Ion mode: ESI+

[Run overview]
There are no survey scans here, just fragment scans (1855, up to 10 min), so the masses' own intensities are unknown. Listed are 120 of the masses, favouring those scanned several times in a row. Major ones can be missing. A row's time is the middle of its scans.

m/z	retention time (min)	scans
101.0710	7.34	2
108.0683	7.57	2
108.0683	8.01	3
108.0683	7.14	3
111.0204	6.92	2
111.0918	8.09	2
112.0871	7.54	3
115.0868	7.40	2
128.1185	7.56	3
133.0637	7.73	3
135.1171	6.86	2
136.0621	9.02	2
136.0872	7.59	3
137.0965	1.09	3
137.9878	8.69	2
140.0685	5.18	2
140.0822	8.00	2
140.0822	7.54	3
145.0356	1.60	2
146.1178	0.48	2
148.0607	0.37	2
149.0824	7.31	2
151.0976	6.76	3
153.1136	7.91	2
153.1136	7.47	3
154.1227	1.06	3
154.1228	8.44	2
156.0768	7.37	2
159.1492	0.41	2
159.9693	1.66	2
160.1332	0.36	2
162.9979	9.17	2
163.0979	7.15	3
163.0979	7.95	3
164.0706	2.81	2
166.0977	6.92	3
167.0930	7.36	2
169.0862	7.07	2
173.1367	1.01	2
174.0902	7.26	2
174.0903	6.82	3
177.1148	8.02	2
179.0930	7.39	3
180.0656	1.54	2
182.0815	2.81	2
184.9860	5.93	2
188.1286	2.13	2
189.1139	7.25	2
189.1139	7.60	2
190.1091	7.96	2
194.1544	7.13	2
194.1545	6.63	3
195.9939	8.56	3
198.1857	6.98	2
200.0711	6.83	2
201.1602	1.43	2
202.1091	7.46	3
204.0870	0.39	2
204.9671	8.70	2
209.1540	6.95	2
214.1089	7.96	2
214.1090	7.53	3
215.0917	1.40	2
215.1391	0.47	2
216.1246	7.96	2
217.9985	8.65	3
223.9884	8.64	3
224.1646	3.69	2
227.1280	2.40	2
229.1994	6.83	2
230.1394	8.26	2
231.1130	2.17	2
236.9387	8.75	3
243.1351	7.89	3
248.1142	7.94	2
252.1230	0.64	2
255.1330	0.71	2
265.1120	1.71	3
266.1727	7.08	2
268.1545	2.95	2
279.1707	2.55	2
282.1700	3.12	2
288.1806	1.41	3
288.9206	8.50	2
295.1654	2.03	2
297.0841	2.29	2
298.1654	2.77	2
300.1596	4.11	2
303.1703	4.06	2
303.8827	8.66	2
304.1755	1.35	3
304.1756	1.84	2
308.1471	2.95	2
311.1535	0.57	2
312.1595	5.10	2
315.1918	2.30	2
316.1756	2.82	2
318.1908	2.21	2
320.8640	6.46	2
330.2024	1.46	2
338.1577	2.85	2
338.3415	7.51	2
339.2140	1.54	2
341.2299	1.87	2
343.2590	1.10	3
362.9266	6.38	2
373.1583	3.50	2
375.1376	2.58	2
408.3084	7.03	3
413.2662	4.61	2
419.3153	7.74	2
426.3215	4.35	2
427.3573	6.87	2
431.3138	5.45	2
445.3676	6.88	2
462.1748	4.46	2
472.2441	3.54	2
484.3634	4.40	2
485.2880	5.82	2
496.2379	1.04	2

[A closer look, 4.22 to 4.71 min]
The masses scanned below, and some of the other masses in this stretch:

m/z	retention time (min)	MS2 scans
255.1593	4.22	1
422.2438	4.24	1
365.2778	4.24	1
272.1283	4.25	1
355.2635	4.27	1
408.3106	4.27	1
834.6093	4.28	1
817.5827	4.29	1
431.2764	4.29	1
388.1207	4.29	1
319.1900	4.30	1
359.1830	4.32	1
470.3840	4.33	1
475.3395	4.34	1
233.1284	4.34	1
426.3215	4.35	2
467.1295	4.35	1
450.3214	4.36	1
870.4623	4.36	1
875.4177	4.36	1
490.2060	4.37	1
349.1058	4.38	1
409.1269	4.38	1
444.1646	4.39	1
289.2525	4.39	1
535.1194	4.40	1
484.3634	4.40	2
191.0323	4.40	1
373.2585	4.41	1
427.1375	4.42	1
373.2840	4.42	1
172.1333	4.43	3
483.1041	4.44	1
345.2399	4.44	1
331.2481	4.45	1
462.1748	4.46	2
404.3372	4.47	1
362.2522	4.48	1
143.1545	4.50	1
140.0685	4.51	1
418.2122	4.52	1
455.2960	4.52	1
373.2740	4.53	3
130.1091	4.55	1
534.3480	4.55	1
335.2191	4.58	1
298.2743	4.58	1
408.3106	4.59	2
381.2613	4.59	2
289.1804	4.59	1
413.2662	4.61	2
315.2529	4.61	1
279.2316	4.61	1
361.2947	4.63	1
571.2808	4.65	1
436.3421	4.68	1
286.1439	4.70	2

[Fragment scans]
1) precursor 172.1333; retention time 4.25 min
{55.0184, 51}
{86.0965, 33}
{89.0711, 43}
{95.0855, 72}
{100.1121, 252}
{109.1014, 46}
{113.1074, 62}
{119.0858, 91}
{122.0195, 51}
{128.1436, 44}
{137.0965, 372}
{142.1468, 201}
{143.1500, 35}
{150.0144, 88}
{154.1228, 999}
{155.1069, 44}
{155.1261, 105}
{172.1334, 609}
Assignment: [M+H]+ of C9H17NO2. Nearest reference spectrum gabapentin, NCC1(CC(=O)O)CCCCC1; the fit is partial, so an isomer is as likely.
Peaks:
- 55.0184 C3H3O+ loss of C6H15NO
- 95.0855 C7H11+ loss of C2H7NO2
- 109.1014 C8H13+ loss of CH5NO2
- 119.0858 C9H11+ loss of 2 H2O + NH3
- 137.0965 C9H13O+ loss of H2O + NH3
- 154.1228 C9H16NO+ loss of H2O
- 155.1069 C9H15O2+ loss of NH3
- 172.1334 C9H18NO2+ precursor

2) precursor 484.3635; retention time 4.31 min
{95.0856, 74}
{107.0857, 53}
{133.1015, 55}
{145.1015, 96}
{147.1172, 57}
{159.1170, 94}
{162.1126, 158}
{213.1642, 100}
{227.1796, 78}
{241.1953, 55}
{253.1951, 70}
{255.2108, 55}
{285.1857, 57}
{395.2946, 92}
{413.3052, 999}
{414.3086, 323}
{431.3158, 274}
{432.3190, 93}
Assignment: C27H50NO6+; most likely C27H46O6 as [M+NH4]+. No structure assigned. (p = 0.96).
Peaks:
- 95.0856 C7H11+
- 107.0857 C8H11+
- 133.1015 C10H13+
- 145.1015 C11H13+
- 147.1172 C11H15+
- 159.1170 C12H15+
- 162.1126 C7H16NO3+
- 213.1642 C16H21+
- 227.1796 C17H23+
- 241.1953 C18H25+
- 253.1951 C19H25+
- 255.2108 C19H27+
- 395.2946 C27H39O2+
- 413.3052 C27H41O3+
- 431.3158 C27H43O4+ loss of 2 H2O + NH3
Candidates for C27H46O6 [M+NH4]+, with the chance of each:
- CC(CCC(O)C(C)C(=O)O)C1CCC2C3C(O)CC4CC(O)CCC4(C)C3CC(O)C12C, p=0.13
- CC(CCCC(C)(O)C(=O)O)C1CCC2C3C(O)CC4CC(O)CCC4(C)C3CC(O)C12C, p=0.11
- CC(CCC(O)C(C)C(=O)O)C1C(O)CC2C3C(O)CC4CC(O)CCC4(C)C3CCC21C, p=0.03
- not listed, p=0.73

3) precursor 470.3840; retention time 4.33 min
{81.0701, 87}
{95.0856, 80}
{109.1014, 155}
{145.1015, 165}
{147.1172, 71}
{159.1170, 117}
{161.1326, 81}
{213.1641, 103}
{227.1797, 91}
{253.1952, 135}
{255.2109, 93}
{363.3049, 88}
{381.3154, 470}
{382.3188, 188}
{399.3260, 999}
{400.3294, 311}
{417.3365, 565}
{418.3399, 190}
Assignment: C27H52NO5+; most likely C27H48O5 as [M+NH4]+. No structure assigned. (p = 0.99). Likely class: Steroids and steroid derivatives.
Peaks:
- 81.0701 C6H9+
- 95.0856 C7H11+
- 109.1014 C8H13+
- 145.1015 C11H13+
- 147.1172 C11H15+
- 159.1170 C12H15+
- 161.1326 C12H17+
- 213.1641 C16H21+
- 227.1797 C17H23+
- 253.1952 C19H25+
- 255.2109 C19H27+
- 381.3154 C27H41O+
- 399.3260 C27H43O2+
- 417.3365 C27H45O3+ loss of 2 H2O + NH3
Candidates for C27H48O5 [M+NH4]+, with the chance of each:
- 5beta-Bufol, CC(CCCC(C)(O)CO)C1CCC2C3C(O)CC4CC(O)CCC4(C)C3CC(O)C12C, p=0.14
- 5b-Cholestane-3a,7a,12a,24,25-pentol, CC(CCC(O)C(C)(C)O)C1CCC2C3C(O)CC4CC(O)CCC4(C)C3CC(O)C12C, p=0.08
- 5b-Cholestane-3a,7a,12a,23R,25-pentol, CC(CC(O)CC(C)(C)O)C1CCC2C3C(O)CC4CC(O)CCC4(C)C3CC(O)C12C, p=0.05
- 5beta-cholestane-3alpha,7alpha,12alpha,24,26-pentol, CC(CO)C(O)CCC(C)C1CCC2C3C(O)CC4CC(O)CCC4(C)C3CC(O)C12C, p=0.04
- not listed, p=0.69

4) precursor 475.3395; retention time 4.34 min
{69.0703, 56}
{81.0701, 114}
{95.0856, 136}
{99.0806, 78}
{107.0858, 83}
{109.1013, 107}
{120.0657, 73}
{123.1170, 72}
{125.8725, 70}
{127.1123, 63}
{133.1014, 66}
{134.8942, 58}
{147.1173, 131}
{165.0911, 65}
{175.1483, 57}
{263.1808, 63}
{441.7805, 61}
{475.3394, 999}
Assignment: Appears at about the same time as scan 3, and together they fit one molecule, C27H48O5, as [M+NH4]+ there and [M+Na]+ here. Tentatively 5beta-Bufol, CC(CCCC(C)(O)CO)C1CCC2C3C(O)CC4CC(O)CCC4(C)C3CC(O)C12C or a related isomer (C27H48O5, [M+Na]+). (p = 0.51). Likely class: Steroids and steroid derivatives. This ion alone may not settle the call.
Peaks:
- 69.0703 C5H9+
- 81.0701 C6H9+
- 95.0856 C7H11+
- 99.0806 C6H11O+
- 107.0858 C8H11+
- 109.1013 C8H13+
- 123.1170 C9H15+
- 127.1123 C8H15O+
- 133.1014 C10H13+
- 147.1173 C11H15+
- 165.0911 C10H13O2+
- 175.1483 C13H19+
- 475.3394 C27H48NaO5+ precursor

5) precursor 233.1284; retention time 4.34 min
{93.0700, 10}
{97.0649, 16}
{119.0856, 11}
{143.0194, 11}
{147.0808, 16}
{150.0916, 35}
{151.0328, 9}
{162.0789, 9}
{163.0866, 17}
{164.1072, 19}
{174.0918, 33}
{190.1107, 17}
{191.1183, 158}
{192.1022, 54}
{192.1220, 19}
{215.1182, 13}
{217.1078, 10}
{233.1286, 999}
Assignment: Ion formula C13H17N2O2+; adduct and structure open. (p = 1.00).
Peaks:
- 93.0700 C7H9+ loss of C6H8N2O2
- 97.0649 C6H9O+ loss of C7H8N2O
- 119.0856 C9H11+ loss of C4H6N2O2
- 147.0808 C10H11O+ loss of C3H6N2O
- 150.0916 C9H12NO+ loss of C4H5NO
- 163.0866 C9H11N2O+ loss of C4H6O
- 164.1072 C10H14NO+ loss of C3H3NO
- 174.0918 C11H12NO+ loss of C2H5NO
- 190.1107 C11H14N2O+•
- 191.1183 C11H15N2O+ loss of C2H2O
- 192.1022 C11H14NO2+ loss of C2H3N
- 215.1182 C13H15N2O+ loss of H2O
- 233.1286 C13H17N2O2+ precursor

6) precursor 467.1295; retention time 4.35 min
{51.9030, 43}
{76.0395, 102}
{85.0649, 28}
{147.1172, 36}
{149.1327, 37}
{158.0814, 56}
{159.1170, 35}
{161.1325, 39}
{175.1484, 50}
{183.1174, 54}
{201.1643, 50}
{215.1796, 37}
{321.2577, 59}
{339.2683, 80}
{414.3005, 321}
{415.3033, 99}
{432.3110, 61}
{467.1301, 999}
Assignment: Fragments with one fitting formula: 161.1325 C12H17+, 159.1170 C12H15+, 158.0814 C7H12NO3+, 149.1327 C11H17+, 147.1172 C11H15+, 85.0649 C5H9O+, 76.0395 C2H6NO2+. No formula scored well. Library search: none.

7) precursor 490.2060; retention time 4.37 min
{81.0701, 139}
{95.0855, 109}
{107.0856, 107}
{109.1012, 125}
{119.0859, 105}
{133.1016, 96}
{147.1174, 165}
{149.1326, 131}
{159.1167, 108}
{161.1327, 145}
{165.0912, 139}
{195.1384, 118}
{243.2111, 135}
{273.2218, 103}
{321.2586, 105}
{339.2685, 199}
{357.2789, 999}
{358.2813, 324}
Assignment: Fragments with one fitting formula: 161.1327 C12H17+, 159.1167 C12H15+, 149.1326 C11H17+, 147.1174 C11H15+, 133.1016 C10H13+, 119.0859 C9H11+, 109.1012 C8H13+, 107.0856 C8H11+, 95.0855 C7H11+, 81.0701 C6H9+. No formula scored well. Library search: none.

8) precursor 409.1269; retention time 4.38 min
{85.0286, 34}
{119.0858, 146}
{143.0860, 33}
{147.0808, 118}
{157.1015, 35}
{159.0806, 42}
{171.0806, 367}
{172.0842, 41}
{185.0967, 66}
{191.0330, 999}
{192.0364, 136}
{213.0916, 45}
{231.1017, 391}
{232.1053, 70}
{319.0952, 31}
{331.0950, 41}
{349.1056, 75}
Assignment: Ion formula C24H22FO3S+; adduct and structure open. (p = 1.00).
Peaks:
- 119.0858 C9H11+
- 159.0806 C11H11O+
- 171.0806 C12H11O+
- 191.0330 C11H8FS+
- 231.1017 C14H15O3+ loss of C10H7FS
- 331.0950 C22H16FS+ loss of C2H6O3
- 349.1056 C22H18FOS+ loss of C2H4O2

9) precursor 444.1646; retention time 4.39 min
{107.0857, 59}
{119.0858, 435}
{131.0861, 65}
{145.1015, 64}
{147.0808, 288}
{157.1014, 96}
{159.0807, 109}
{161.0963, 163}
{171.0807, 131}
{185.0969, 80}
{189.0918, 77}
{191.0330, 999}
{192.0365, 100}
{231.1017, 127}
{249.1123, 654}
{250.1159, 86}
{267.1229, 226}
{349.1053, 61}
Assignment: C24H27FNO4S+; most likely C24H23FO4S as [M+NH4]+. No structure assigned. (p = 0.89).
Peaks:
- 107.0857 C8H11+
- 119.0858 C9H11+
- 157.1014 C12H13+
- 159.0807 C11H11O+
- 161.0963 C11H13O+
- 171.0807 C12H11O+
- 191.0330 C11H8FS+
- 231.1017 C14H15O3+
- 249.1123 C14H17O4+ loss of C10H10FNS
- 349.1053 C22H18FOS+
Candidates for C24H23FO4S [M+NH4]+, with the chance of each:
- Cc1ccc(C2CC(=O)C(O)C(CO)O2)cc1Cc1ccc(-c2ccc(F)cc2)s1, p=0.21
- Cc1ccc(C2OC(CO)CC(=O)C2O)cc1Cc1ccc(-c2ccc(F)cc2)s1, p=0.12
- C=C1OC(c2ccc(C)c(Cc3ccc(-c4ccc(F)cc4)s3)c2)C(O)C(O)C1O (in silico), p=0.03
- Cc1ccc(C2OC(CO)C(O)C=C2O)cc1Cc1ccc(-c2ccc(F)cc2)s1 (in silico), p=0.03
- not listed, p=0.61

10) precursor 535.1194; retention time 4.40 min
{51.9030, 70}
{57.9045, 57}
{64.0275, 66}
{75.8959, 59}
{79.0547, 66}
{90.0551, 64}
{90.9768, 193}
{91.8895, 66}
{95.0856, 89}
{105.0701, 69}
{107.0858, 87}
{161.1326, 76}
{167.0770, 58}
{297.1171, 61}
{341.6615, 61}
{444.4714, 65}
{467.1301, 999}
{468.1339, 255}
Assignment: Fragments with one fitting formula: 161.1326 C12H17+, 107.0858 C8H11+, 105.0701 C8H9+, 95.0856 C7H11+, 90.0551 C3H8NO2+, 79.0547 C6H7+. No formula scored well. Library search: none.

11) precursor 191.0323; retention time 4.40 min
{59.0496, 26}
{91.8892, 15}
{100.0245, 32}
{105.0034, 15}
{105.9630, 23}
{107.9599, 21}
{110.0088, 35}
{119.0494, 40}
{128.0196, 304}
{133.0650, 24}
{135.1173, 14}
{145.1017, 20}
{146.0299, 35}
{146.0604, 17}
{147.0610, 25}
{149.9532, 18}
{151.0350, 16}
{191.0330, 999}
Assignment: No formula scored well. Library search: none.

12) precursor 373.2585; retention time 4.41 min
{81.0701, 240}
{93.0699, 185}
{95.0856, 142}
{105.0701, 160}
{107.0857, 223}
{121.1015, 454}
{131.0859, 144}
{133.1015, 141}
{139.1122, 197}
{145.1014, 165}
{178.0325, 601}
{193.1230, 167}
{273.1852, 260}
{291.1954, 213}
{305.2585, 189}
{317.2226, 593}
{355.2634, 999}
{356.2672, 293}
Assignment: Best ion formula, uncertain: C20H37O6+. (p = 0.53).
Peaks:
- 81.0701 C6H9+
- 93.0699 C7H9+
- 95.0856 C7H11+
- 105.0701 C8H9+
- 107.0857 C8H11+
- 121.1015 C9H13+
- 131.0859 C10H11+
- 133.1015 C10H13+
- 139.1122 C9H15O+
- 145.1014 C11H13+
- 193.1230 C12H17O2+
- 273.1852 C18H25O2+
- 291.1954 C18H27O3+

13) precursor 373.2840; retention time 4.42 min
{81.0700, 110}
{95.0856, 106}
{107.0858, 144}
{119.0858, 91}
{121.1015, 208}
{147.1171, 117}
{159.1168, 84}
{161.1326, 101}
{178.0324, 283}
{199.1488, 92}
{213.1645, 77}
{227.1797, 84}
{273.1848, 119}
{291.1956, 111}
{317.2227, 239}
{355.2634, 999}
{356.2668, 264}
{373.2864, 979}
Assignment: Mass differences fit C4H8 to 317.2227. Fragments with one fitting formula: 161.1326 C12H17+, 159.1168 C12H15+, 147.1171 C11H15+, 121.1015 C9H13+, 119.0858 C9H11+, 107.0858 C8H11+, 95.0856 C7H11+, 81.0700 C6H9+. No formula scored well. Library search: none.

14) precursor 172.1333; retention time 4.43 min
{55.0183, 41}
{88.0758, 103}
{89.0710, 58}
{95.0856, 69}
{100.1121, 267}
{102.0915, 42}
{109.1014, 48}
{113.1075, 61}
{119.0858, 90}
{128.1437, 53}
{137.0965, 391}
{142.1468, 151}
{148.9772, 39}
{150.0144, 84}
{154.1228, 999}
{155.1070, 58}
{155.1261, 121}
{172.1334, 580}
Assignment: [M+H]+ of C9H17NO2. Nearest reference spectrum gabapentin, NCC1(CC(=O)O)CCCCC1; the fit is partial, so an isomer is as likely.
Peaks:
- 55.0183 C3H3O+ loss of C6H15NO
- 95.0856 C7H11+ loss of C2H7NO2
- 109.1014 C8H13+ loss of CH5NO2
- 119.0858 C9H11+ loss of 2 H2O + NH3
- 137.0965 C9H13O+ loss of H2O + NH3
- 154.1228 C9H16NO+ loss of H2O
- 155.1070 C9H15O2+ loss of NH3
- 172.1334 C9H18NO2+ precursor

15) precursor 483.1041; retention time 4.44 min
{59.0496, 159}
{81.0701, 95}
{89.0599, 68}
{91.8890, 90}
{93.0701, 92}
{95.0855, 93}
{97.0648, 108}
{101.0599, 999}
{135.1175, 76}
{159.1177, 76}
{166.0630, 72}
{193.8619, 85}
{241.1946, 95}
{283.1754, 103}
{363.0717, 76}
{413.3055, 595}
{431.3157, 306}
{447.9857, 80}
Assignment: Canagliflozin, Cc1ccc(C2OC(CO)C(O)C(O)C2O)cc1Cc1ccc(-c2ccc(F)cc2)s1 or a close isomer (C24H25FO5S, [M+K]+). This ion alone may not settle the call. (p = 0.93).
Peaks:
- 59.0496 C3H7O+
- 81.0701 C6H9+
- 93.0701 C7H9+
- 95.0855 C7H11+
- 97.0648 C6H9O+
- 101.0599 C5H9O2+

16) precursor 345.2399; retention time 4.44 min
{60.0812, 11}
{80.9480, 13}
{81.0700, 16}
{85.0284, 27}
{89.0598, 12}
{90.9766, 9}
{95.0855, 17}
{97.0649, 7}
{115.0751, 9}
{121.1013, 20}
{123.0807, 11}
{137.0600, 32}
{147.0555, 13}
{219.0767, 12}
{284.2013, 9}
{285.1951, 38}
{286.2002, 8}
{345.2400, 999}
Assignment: Fragments with one fitting formula: 137.0600 C8H9O2+, 123.0807 C8H11O+, 121.1013 C9H13+, 115.0751 C6H11O2+, 97.0649 C6H9O+, 95.0855 C7H11+, 89.0598 C4H9O2+, 85.0284 C4H5O2+, 81.0700 C6H9+, 60.0812 C3H10N+. Commonly read as 89.0598 (polyethylene glycol unit), 85.0284 (the acylcarnitine marker), though other structures fit. No formula scored well. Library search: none.

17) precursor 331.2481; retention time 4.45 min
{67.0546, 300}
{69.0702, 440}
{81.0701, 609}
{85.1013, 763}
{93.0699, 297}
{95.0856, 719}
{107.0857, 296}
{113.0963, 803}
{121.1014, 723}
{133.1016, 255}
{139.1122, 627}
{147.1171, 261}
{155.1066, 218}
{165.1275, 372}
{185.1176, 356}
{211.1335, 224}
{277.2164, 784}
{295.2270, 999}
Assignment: Mass differences fit 2 H2O to 295.2270, 3 H2O to 277.2164. Fragments with one fitting formula: 155.1066 C9H15O2+, 139.1122 C9H15O+, 121.1014 C9H13+, 113.0963 C7H13O+, 107.0857 C8H11+, 95.0856 C7H11+, 93.0699 C7H9+, 85.1013 C6H13+, 81.0701 C6H9+, 69.0702 C5H9+, 67.0546 C5H7+. No formula scored well. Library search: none.

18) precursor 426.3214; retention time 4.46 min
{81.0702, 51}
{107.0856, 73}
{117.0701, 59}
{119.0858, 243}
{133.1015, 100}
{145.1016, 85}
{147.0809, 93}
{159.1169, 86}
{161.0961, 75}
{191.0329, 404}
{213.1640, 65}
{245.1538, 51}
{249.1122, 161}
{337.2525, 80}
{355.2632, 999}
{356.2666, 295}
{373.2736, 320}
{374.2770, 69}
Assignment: cholic acid, CC(CCC(=O)O)C1CCC2C3C(O)CC4CC(O)CCC4(C)C3CC(O)C12C or a close isomer (C24H40O5, [M+NH4]+). (p = 0.95). Likely class: Steroids and steroid derivatives.
Peaks:
- 81.0702 C6H9+
- 107.0856 C8H11+
- 117.0701 C9H9+
- 119.0858 C9H11+
- 133.1015 C10H13+
- 145.1016 C11H13+
- 147.0809 C10H11O+
- 159.1169 C12H15+
- 161.0961 C11H13O+
- 213.1640 C16H21+
- 337.2525 C24H33O+
- 355.2632 C24H35O2+
- 373.2736 C24H37O3+ loss of 2 H2O + NH3
Candidates for C24H40O5 [M+NH4]+, with the chance of each:
- cholic acid, CC(CCC(=O)O)C1CCC2C3C(O)CC4CC(O)CCC4(C)C3CC(O)C12C, p=0.44
- Muricholic acid, CC(CCC(=O)O)C1CCC2C3C(O)C(O)C4CC(O)CCC4(C)C3CCC12C, p=0.10
- CC(CCC(=O)O)C1C(O)CC2C3C(O)CC4CCCCC4(C)C3CC(O)C21C, p=0.07
- CC(CCC(=O)O)C1CC(O)C2C3CCC4CC(O)CCC4(C)C3C(O)CC12C, p=0.05
- 1,3,12-Trihydroxycholan-24-oic acid, CC(CCC(=O)O)C1CCC2C3CCC4CC(O)CC(O)C4(C)C3CC(O)C12C, p=0.04
- not listed, p=0.30

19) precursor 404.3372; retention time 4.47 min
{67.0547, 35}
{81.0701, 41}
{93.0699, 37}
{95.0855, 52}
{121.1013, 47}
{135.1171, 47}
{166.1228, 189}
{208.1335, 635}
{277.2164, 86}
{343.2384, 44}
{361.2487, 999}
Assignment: Fragments with one fitting formula: 166.1228 C10H16NO+, 95.0855 C7H11+. No formula scored well. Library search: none.

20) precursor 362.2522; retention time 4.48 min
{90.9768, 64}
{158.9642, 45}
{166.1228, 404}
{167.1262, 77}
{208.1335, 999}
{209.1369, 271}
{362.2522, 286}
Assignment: Best ion formula, uncertain: C21H33N2O3+. The selected precursor is its M+1 isotope peak. (p = 0.75)

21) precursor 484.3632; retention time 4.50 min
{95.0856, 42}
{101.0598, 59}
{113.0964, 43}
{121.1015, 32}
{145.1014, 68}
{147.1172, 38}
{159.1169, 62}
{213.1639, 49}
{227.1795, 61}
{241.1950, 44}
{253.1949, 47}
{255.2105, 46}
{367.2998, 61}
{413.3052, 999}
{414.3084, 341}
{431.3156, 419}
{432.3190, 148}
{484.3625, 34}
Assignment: C27H50NO6+; most likely C27H46O6 as [M+NH4]+. No structure assigned. (p = 0.98). Likely class: Steroids and steroid derivatives.
Peaks:
- 95.0856 C7H11+
- 101.0598 C5H9O2+
- 113.0964 C7H13O+
- 145.1014 C11H13+
- 159.1169 C12H15+
- 213.1639 C16H21+
- 227.1795 C17H23+
- 241.1950 C18H25+
- 253.1949 C19H25+
- 255.2105 C19H27+
- 367.2998 C26H39O+
- 413.3052 C27H41O3+
- 431.3156 C27H43O4+ loss of 2 H2O + NH3
- 484.3625 C27H50NO6+ precursor
Candidates for C27H46O6 [M+NH4]+, with the chance of each:
- CC(CCC(O)C(C)C(=O)O)C1CCC2C3C(O)CC4CC(O)CCC4(C)C3CC(O)C12C, p=0.13
- CC(CCCC(C)(O)C(=O)O)C1CCC2C3C(O)CC4CC(O)CCC4(C)C3CC(O)C12C, p=0.11
- CC(CCC(O)C(C)C(=O)O)C1C(O)CC2C3C(O)CC4CC(O)CCC4(C)C3CCC21C, p=0.03
- not listed, p=0.73

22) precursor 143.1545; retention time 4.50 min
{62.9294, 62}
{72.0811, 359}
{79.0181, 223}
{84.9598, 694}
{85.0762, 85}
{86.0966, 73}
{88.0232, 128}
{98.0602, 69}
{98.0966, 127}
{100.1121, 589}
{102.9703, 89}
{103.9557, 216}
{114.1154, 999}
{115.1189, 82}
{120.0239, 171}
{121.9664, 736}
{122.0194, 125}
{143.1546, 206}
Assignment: C8H19N2+; most likely C8H18N2 as [M+H]+. No structure assigned. Much of the strong signal is not assigned to this ion.

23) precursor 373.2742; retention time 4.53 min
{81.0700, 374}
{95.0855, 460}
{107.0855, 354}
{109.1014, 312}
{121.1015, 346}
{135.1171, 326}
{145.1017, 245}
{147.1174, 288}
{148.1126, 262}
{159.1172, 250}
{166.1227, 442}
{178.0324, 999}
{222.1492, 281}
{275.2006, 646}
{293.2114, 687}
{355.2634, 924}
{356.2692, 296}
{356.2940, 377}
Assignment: Ion formula C24H37O3+; adduct and structure open. (p = 0.99).
Peaks:
- 81.0700 C6H9+
- 95.0855 C7H11+
- 107.0855 C8H11+
- 109.1014 C8H13+
- 121.1015 C9H13+
- 135.1171 C10H15+
- 145.1017 C11H13+
- 147.1174 C11H15+
- 159.1172 C12H15+
- 275.2006 C18H27O2+ loss of C6H10O
- 293.2114 C18H29O3+ loss of C6H8
- 355.2634 C24H35O2+ loss of H2O

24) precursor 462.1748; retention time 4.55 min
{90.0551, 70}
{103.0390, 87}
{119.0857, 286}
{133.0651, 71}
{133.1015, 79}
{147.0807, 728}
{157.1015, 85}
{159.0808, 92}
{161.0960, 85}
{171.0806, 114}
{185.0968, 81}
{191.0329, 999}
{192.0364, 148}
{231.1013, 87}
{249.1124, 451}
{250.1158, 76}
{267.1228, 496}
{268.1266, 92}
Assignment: Elutes with scan 15, and together they fit one molecule, C24H25FO5S, as [M+K]+ there and [M+NH4]+ here. That would make the ion C24H29FNO5S+.
Peaks:
- 103.0390 C4H7O3+
- 119.0857 C9H11+
- 133.0651 C9H9O+
- 147.0807 C10H11O+
- 157.1015 C12H13+
- 159.0808 C11H11O+
- 161.0960 C11H13O+
- 171.0806 C12H11O+
- 191.0329 C11H8FS+
- 231.1013 C14H15O3+
- 249.1124 C14H17O4+
- 267.1228 C14H19O5+ loss of C10H10FNS

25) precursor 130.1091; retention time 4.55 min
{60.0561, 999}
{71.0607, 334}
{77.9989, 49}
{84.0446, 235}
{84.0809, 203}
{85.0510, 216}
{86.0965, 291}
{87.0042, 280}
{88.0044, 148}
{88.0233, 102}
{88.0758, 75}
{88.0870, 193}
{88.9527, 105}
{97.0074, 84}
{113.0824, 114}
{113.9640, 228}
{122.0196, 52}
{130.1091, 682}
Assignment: C4H12N5+; most likely C4H11N5 as [M+H]+. No structure assigned. (p = 0.98). Likely class: Organonitrogen compounds.
Peaks:
- 71.0607 C3H7N2+ loss of CH5N3
- 88.0870 C3H10N3+ loss of CH2N2
- 113.0824 C4H9N4+ loss of NH3
- 130.1091 C4H12N5+ precursor

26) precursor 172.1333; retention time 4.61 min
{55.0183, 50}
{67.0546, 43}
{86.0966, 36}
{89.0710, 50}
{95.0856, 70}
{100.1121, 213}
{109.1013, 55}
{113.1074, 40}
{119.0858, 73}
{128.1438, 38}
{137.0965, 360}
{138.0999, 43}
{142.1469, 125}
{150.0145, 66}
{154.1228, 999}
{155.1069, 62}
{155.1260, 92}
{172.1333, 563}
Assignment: Level 3: C9H17NO2 | [M+H]+ | gabapentin or isomer | NCC1(CC(=O)O)CCCCC1.
Peaks:
- 55.0183 C3H3O+ loss of C6H15NO
- 67.0546 C5H7+ loss of C4H11NO2
- 95.0856 C7H11+ loss of C2H7NO2
- 109.1013 C8H13+ loss of CH5NO2
- 119.0858 C9H11+ loss of 2 H2O + NH3
- 137.0965 C9H13O+ loss of H2O + NH3
- 154.1228 C9H16NO+ loss of H2O
- 155.1069 C9H15O2+ loss of NH3
- 172.1333 C9H18NO2+ precursor

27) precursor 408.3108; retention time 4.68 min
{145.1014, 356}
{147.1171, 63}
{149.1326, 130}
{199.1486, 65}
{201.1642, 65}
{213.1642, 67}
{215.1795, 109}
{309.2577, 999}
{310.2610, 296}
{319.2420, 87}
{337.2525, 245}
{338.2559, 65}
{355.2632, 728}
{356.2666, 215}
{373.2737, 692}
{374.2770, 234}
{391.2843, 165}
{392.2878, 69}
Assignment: Level 3: C24H38O4 | [M+NH4]+ | 12-Ketolithocholic acid or isomer | CC(CCC(=O)O)C1CCC2C3CCC4CC(O)CCC4(C)C3CC(=O)C12C.
Peaks:
- 145.1014 C11H13+
- 147.1171 C11H15+
- 149.1326 C11H17+
- 199.1486 C15H19+
- 201.1642 C15H21+
- 213.1642 C16H21+
- 215.1795 C16H23+ loss of C8H19NO4
- 309.2577 C23H33+
- 337.2525 C24H33O+
- 355.2632 C24H35O2+ loss of 2 H2O + NH3
- 373.2737 C24H37O3+ loss of H2O + NH3
- 391.2843 C24H39O4+ loss of NH3

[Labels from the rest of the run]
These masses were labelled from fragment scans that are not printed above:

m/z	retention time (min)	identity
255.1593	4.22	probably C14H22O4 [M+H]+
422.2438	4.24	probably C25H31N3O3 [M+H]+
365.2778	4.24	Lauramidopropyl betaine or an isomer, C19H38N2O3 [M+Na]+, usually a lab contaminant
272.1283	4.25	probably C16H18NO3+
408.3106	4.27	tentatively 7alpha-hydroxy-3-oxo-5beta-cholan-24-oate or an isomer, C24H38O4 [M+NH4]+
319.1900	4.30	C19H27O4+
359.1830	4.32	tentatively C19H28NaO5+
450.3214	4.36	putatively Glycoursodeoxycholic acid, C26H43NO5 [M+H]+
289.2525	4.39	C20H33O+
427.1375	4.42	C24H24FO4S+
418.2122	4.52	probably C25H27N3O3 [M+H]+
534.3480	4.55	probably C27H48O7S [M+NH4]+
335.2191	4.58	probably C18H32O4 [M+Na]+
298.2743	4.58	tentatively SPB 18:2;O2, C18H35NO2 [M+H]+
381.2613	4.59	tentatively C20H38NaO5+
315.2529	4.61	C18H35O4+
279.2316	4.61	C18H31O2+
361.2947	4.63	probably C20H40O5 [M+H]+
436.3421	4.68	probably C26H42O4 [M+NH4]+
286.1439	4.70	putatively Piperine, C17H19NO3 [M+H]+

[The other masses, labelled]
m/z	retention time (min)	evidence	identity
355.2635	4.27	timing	probably [M+H-2H2O]+ of the molecule that gives 408.3106 (tentatively 7alpha-hydroxy-3-oxo-5beta-cholan-24-oate or an isomer)
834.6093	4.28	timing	probably [2M+NH4]+ of the molecule that gives 426.3215 (cholic acid or an isomer)
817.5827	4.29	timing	probably [2M+H]+ of the molecule that gives 426.3215 (cholic acid or an isomer)
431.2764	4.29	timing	probably [M+Na]+ of the molecule that gives 426.3215 (cholic acid or an isomer)
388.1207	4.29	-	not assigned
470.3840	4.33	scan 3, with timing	probably [M+NH4]+ of the molecule that gives 475.3395 (tentatively 5beta-Bufol or an isomer)
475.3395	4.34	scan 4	tentatively 5beta-Bufol or an isomer, C27H48O5 [M+Na]+
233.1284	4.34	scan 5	C13H17N2O2+
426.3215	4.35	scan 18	cholic acid or an isomer, C24H40O5 [M+NH4]+
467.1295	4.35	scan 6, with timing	probably [M+Na]+ of the molecule that gives 483.1041 (likely Canagliflozin or an isomer)
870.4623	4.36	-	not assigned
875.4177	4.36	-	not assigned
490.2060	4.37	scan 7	not assigned
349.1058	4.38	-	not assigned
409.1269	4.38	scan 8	C24H22FO3S+
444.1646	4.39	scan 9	probably C24H23FO4S [M+NH4]+
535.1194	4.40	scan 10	not assigned
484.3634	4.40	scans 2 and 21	probably C27H46O6 [M+NH4]+
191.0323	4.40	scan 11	not assigned
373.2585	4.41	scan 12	tentatively C20H37O6+
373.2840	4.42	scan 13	not assigned
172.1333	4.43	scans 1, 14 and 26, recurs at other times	tentatively gabapentin or an isomer, C9H17NO2 [M+H]+ (perhaps background, or a peak's tail)
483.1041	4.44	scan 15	likely Canagliflozin or an isomer, C24H25FO5S [M+K]+
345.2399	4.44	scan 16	not assigned
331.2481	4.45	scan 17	not assigned
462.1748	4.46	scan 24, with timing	probably [M+NH4]+ of the molecule that gives 483.1041 (likely Canagliflozin or an isomer)
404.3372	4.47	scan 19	not assigned
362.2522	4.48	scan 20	perhaps an isotope peak of C21H33N2O3+
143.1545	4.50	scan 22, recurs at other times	probably C8H18N2 [M+H]+ (the spectrum may be mixed) (perhaps background, or a peak's tail)
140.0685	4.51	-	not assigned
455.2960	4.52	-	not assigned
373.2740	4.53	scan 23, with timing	probably [M+H-H2O]+ of the molecule that gives 408.3106 (tentatively 12-Ketolithocholic acid or an isomer)
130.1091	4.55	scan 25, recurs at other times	probably C4H11N5 [M+H]+ (perhaps background, or a peak's tail)
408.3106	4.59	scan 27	tentatively 12-Ketolithocholic acid or an isomer, C24H38O4 [M+NH4]+
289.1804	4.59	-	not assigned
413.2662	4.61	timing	probably [M+Na]+ of the molecule that gives 408.3106 (tentatively 12-Ketolithocholic acid or an isomer)
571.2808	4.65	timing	probably [2M+H]+ of the molecule that gives 286.1439 (putatively Piperine)

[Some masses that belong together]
- At 4.27 min, 2 masses probably come from one molecule, tentatively 7alpha-hydroxy-3-oxo-5beta-cholan-24-oate or an isomer (C24H38O4): 408.3106 [M+NH4]+ and 355.2635 [M+H-2H2O]+.
- At 4.34 min, 2 masses probably come from one molecule, tentatively 5beta-Bufol or an isomer (C27H48O5): 475.3395 [M+Na]+ and 470.3840 [M+NH4]+.
- At 4.35 min, 4 masses probably come from one molecule, cholic acid or an isomer (C24H40O5): 426.3215 [M+NH4]+, 431.2764 [M+Na]+, 817.5827 [2M+H]+ and 834.6093 [2M+NH4]+.
- At 4.44 min, 3 masses probably come from one molecule, likely Canagliflozin or an isomer (C24H25FO5S): 483.1041 [M+K]+, 467.1295 [M+Na]+ and 462.1748 [M+NH4]+.
- At 4.59 min, 3 masses probably come from one molecule, tentatively 12-Ketolithocholic acid or an isomer (C24H38O4): 408.3106 [M+NH4]+, 413.2662 [M+Na]+ and 373.2740 [M+H-H2O]+.
- At 4.70 min, 2 masses probably come from one molecule, putatively Piperine (C17H19NO3): 286.1439 [M+H]+ and 571.2808 [2M+H]+.